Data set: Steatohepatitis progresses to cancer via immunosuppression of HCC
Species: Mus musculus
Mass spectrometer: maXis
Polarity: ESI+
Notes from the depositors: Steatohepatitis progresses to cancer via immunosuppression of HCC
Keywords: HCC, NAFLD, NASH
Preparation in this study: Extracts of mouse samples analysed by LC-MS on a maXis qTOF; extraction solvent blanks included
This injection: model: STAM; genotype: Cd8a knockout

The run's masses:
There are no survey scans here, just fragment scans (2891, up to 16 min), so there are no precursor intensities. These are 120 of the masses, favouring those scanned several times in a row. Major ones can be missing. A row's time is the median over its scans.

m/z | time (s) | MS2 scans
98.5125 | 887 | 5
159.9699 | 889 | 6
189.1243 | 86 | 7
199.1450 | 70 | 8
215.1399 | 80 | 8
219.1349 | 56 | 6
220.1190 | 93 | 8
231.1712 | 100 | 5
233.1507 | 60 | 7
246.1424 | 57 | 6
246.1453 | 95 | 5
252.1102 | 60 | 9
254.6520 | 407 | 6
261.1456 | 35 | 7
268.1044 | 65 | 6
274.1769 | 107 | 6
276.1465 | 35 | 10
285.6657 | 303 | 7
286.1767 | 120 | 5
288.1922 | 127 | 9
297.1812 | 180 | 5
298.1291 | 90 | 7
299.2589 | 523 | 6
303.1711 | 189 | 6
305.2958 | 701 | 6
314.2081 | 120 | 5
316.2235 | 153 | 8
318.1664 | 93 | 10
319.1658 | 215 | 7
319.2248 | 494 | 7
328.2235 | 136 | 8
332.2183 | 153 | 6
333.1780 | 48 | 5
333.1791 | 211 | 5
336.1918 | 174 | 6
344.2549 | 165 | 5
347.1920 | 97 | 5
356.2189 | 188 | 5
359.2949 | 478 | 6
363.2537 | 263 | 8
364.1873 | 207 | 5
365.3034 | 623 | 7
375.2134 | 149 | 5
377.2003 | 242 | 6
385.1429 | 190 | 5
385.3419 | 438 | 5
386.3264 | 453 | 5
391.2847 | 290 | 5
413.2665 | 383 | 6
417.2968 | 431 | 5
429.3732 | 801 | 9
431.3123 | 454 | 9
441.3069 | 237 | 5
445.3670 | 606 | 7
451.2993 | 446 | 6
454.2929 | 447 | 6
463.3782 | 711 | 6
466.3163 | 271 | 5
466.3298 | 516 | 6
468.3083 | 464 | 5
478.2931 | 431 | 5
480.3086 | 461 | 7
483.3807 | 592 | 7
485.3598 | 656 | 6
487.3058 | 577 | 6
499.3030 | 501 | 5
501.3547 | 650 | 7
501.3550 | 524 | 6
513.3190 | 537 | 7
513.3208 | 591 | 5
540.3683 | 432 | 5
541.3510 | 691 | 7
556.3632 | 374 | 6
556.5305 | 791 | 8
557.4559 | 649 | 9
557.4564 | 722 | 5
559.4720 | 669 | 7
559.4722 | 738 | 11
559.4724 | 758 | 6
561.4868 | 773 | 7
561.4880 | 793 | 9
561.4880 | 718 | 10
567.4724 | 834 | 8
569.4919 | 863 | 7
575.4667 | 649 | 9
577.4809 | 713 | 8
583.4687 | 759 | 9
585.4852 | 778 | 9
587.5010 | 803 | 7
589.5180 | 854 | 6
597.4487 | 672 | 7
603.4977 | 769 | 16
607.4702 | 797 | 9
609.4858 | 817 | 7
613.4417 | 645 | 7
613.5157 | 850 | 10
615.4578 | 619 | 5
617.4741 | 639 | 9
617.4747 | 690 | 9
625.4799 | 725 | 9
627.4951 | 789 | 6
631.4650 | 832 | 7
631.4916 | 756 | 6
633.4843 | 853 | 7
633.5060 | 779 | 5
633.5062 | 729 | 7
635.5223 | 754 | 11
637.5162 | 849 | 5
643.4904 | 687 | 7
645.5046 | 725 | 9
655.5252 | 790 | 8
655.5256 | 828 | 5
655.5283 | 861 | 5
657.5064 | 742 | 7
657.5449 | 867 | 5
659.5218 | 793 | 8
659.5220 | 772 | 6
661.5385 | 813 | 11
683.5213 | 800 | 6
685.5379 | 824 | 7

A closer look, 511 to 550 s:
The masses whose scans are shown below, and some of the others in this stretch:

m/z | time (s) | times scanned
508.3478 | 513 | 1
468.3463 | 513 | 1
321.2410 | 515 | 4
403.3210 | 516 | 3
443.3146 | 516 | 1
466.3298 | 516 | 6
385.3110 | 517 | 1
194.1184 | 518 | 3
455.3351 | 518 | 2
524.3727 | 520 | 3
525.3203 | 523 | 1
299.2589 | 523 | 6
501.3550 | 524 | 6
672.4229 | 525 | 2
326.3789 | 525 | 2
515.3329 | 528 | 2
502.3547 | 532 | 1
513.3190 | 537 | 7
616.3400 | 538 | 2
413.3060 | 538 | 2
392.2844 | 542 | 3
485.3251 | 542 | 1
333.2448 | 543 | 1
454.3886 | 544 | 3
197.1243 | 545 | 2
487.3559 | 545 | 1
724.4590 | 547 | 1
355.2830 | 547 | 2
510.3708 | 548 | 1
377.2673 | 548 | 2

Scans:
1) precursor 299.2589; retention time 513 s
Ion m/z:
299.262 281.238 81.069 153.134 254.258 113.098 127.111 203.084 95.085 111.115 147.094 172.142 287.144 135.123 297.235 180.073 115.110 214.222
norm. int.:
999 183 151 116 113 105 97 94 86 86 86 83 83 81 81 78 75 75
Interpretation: Best ion formula, uncertain: C18H35O3+.

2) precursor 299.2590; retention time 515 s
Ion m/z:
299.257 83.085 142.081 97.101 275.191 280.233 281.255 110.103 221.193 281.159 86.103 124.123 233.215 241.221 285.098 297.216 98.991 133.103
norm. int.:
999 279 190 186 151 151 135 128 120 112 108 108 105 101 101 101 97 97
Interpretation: Best ion formula, uncertain: C18H35O3+.

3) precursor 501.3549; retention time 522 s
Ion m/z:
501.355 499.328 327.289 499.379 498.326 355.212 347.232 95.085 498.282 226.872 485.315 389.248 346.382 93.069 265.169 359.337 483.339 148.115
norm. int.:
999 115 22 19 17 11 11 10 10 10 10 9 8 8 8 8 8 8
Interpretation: Best ion formula, uncertain: C29H50NaO5+. This ion alone may not settle the call.

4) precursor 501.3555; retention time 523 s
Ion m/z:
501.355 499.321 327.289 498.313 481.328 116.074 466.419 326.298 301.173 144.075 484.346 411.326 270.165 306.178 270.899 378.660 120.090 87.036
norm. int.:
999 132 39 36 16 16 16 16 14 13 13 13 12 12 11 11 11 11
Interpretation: Best ion formula, uncertain: C29H50NaO5+. This ion alone may not settle the call.

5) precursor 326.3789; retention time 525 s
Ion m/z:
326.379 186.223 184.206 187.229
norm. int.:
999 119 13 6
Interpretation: Didecyl-dimethylammonium, CCCCCCCCCC[N+](C)(C)CCCCCCCCCC or a close isomer (C22H48N, [M]+). Likely class: Organonitrogen compounds.
Fragment ions: m/z 326.379 C22H48N+ precursor | m/z 186.223 C12H28N+ (C10H20 lost) | m/z 184.206 C12H26N+ (C10H22 lost)

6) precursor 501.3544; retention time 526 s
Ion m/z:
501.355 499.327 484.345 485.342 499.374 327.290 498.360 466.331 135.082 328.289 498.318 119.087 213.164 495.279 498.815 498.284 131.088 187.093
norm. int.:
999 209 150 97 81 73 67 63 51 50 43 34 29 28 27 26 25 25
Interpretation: Best ion formula, uncertain: C29H50NaO5+. This ion alone may not settle the call.

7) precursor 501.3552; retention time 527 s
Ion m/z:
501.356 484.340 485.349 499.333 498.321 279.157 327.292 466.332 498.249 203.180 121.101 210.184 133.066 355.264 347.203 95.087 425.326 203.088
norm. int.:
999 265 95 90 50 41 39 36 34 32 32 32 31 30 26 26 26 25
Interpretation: Best ion formula, uncertain: C29H50NaO5+. This ion alone may not settle the call.

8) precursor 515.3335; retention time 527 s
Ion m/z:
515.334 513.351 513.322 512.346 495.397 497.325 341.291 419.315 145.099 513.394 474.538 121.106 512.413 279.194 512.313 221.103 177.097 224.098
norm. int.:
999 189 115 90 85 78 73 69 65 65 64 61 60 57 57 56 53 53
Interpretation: Losses from the precursor: H2O to 497.325. No formula scored well. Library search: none.

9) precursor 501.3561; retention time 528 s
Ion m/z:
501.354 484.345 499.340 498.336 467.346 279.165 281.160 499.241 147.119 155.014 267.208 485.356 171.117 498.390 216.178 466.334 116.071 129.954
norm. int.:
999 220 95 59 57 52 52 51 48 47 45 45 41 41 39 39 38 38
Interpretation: Best ion formula, uncertain: C29H50NaO5+. This ion alone may not settle the call.

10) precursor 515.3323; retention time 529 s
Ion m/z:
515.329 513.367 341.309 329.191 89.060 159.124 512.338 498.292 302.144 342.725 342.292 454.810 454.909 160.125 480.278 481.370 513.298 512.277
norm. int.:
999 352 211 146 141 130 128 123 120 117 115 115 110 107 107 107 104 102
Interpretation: Fragments with one fitting formula: 89.060 C4H9O2+. No formula scored well. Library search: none.

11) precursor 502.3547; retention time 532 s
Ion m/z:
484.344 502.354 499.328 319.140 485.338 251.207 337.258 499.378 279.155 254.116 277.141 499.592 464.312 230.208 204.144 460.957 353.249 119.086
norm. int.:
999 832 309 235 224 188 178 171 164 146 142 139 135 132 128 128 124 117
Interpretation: Best ion formula, uncertain: C30H48NO5+.

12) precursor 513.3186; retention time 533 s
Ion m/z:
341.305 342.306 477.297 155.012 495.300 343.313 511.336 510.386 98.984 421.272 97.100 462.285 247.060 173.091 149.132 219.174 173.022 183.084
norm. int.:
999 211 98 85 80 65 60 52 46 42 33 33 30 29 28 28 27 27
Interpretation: Likely the lipid LPG 18:0 (C24H49O9P, [M+H]+).
Fragment ions: m/z 477.297 C24H46O7P+ (2 H2O lost) | m/z 421.272 C21H42O6P+ (C3H8O3 lost) | m/z 341.305 C21H41O3+ (C3H9O6P lost) | m/z 98.984 H4O4P+

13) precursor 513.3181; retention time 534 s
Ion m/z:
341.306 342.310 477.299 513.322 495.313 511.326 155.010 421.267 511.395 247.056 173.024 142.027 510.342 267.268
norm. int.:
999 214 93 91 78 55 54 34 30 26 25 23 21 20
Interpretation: Likely the lipid LPG 18:0 (C24H49O9P, [M+H]+).
Fragment ions: m/z 513.322 C24H50O9P+ precursor | m/z 495.313 C24H48O8P+ (H2O lost) | m/z 477.299 C24H46O7P+ (2 H2O lost) | m/z 341.306 C21H41O3+ (C3H9O6P lost) | m/z 155.010 C3H8O5P+

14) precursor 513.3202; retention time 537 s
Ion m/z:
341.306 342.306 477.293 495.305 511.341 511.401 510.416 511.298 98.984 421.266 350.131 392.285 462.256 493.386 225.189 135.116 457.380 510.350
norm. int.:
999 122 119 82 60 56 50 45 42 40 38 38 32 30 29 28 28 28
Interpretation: Tentatively the lipid LPG 18:0 (C24H49O9P, [M+H]+).
Fragment ions: m/z 495.305 C24H48O8P+ (H2O lost) | m/z 341.306 C21H41O3+ (C3H9O6P lost) | m/z 98.984 H4O4P+

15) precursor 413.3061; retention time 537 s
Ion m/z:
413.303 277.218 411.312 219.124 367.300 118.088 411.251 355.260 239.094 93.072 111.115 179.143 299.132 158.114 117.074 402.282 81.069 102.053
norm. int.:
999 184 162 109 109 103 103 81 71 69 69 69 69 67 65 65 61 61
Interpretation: Best ion formula, uncertain: C27H41O3+.

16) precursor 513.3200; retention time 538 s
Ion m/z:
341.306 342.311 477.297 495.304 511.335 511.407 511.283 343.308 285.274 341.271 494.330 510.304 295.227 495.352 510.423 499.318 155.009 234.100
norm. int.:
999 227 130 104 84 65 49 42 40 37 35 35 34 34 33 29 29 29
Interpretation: Likely the lipid LPG 18:0 (C24H49O9P, [M+H]+).
Fragment ions: m/z 495.304 C24H48O8P+ (H2O lost) | m/z 477.297 C24H46O7P+ (2 H2O lost) | m/z 341.306 C21H41O3+ (C3H9O6P lost)

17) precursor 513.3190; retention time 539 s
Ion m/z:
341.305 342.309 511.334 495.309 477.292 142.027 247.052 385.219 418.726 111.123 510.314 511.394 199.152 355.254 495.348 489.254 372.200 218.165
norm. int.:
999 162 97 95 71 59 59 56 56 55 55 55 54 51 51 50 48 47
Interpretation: Likely the lipid LPG 18:0 (C24H49O9P, [M+H]+).
Fragment ions: m/z 495.309 C24H48O8P+ (H2O lost) | m/z 341.305 C21H41O3+ (C3H9O6P lost)

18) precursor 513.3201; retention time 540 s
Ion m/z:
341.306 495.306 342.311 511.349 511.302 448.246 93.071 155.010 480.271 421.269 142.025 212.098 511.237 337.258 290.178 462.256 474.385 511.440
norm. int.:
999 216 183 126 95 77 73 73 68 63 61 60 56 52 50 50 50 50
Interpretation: Tentatively the lipid LPG 18:0 (C24H49O9P, [M+H]+).
Fragment ions: m/z 495.306 C24H48O8P+ (H2O lost) | m/z 421.269 C21H42O6P+ (C3H8O3 lost) | m/z 341.306 C21H41O3+ (C3H9O6P lost) | m/z 337.258 C17H37O6+ (C7H13O3P lost) | m/z 155.010 C3H8O5P+ | m/z 93.071 C7H9+

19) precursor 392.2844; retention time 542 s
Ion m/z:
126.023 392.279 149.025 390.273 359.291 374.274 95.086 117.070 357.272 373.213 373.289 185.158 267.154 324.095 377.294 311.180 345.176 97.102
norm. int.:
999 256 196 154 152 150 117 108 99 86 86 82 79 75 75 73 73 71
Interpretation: Tentatively Tau-C18:0, CCCCCCCCCCCCCCCCCC(=O)NCCS(=O)(=O)O or a related isomer (C20H41NO4S, [M+H]+). Likely class: Fatty Acyls.
Fragment ions: m/z 374.274 C20H40NO3S+ (H2O lost) | m/z 149.025 C5H9O3S+ | m/z 126.023 C2H8NO3S+ | m/z 117.070 C9H9+ | m/z 97.102 C7H13+ | m/z 95.086 C7H11+

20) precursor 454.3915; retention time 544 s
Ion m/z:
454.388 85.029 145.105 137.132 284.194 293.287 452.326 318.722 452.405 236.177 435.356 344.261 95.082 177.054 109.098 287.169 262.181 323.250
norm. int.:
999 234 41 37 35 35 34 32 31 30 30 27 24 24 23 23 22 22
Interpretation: The ion is C27H52NO4+. This scan alone may not settle the call.
Fragment ions: m/z 454.388 C27H52NO4+ precursor | m/z 293.287 C20H37O+ (C7H15NO3 lost) | m/z 137.132 C10H17+ | m/z 85.029 C4H5O2+

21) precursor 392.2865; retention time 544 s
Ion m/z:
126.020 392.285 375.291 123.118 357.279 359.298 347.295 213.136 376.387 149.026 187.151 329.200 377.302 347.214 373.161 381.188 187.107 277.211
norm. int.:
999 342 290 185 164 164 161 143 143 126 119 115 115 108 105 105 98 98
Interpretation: The ion is C20H42NO4S+. This scan alone may not settle the call. Some main peaks are unassigned, so the spectrum may be mixed.

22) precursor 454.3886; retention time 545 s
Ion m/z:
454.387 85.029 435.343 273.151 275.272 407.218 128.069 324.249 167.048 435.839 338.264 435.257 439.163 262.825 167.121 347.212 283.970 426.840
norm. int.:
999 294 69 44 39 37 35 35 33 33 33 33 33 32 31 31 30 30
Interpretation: The ion is C27H52NO4+. This scan alone may not settle the call.

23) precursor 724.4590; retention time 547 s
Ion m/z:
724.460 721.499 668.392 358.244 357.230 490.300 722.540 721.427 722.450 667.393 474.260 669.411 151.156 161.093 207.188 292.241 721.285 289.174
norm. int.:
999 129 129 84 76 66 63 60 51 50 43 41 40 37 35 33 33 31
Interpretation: Losses from the precursor: C4H8 to 668.392. No formula scored well. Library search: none.

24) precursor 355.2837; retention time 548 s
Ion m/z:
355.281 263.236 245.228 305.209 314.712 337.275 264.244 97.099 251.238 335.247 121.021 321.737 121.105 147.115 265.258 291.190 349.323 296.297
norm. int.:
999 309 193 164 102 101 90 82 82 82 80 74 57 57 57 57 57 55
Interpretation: Tentatively the lipid MG 18:2 (C21H38O4, [M+H]+).

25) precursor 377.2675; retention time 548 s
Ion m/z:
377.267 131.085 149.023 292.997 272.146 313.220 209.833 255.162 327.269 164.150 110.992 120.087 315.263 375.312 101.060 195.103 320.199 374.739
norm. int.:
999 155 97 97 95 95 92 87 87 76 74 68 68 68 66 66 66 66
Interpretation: Elutes with scan 24, and together they fit one molecule, C21H38O4, as [M+H]+ there and [M+Na]+ here. Without that clue: Best ion formula, uncertain: C23H37O4+. This scan alone may not settle the call.

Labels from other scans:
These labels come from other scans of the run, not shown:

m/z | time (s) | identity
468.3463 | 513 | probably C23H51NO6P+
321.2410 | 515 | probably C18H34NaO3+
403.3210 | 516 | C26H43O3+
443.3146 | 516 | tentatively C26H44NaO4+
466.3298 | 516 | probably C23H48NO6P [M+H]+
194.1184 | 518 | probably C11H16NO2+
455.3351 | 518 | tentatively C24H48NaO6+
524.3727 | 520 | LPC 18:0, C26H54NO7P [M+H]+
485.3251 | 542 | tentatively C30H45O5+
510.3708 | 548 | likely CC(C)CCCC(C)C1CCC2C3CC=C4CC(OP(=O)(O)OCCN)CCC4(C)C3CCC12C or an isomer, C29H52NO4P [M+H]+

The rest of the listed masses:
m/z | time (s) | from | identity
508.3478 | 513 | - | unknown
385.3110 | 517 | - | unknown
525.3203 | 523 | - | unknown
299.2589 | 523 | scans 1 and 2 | tentatively C18H35O3+
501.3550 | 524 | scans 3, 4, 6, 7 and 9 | tentatively C29H50NaO5+
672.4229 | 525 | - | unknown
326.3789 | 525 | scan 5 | Didecyl-dimethylammonium or an isomer, C22H48N [M]+, usually a lab contaminant
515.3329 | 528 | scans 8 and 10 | unknown
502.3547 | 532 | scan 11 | tentatively C30H48NO5+
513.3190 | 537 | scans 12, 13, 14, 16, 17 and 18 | likely LPG 18:0, C24H49O9P [M+H]+
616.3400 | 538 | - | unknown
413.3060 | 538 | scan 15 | tentatively C27H41O3+
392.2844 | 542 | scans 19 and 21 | tentatively Tau-C18:0 or an isomer, C20H41NO4S [M+H]+
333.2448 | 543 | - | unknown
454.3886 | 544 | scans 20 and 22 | probably C27H52NO4+
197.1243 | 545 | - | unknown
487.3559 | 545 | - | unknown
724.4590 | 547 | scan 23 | unknown
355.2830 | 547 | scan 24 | tentatively MG 18:2, C21H38O4 [M+H]+
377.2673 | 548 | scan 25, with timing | tentatively C23H37O4+, though it may just be [M+Na]+ of the molecule that gives 355.2830 (tentatively MG 18:2)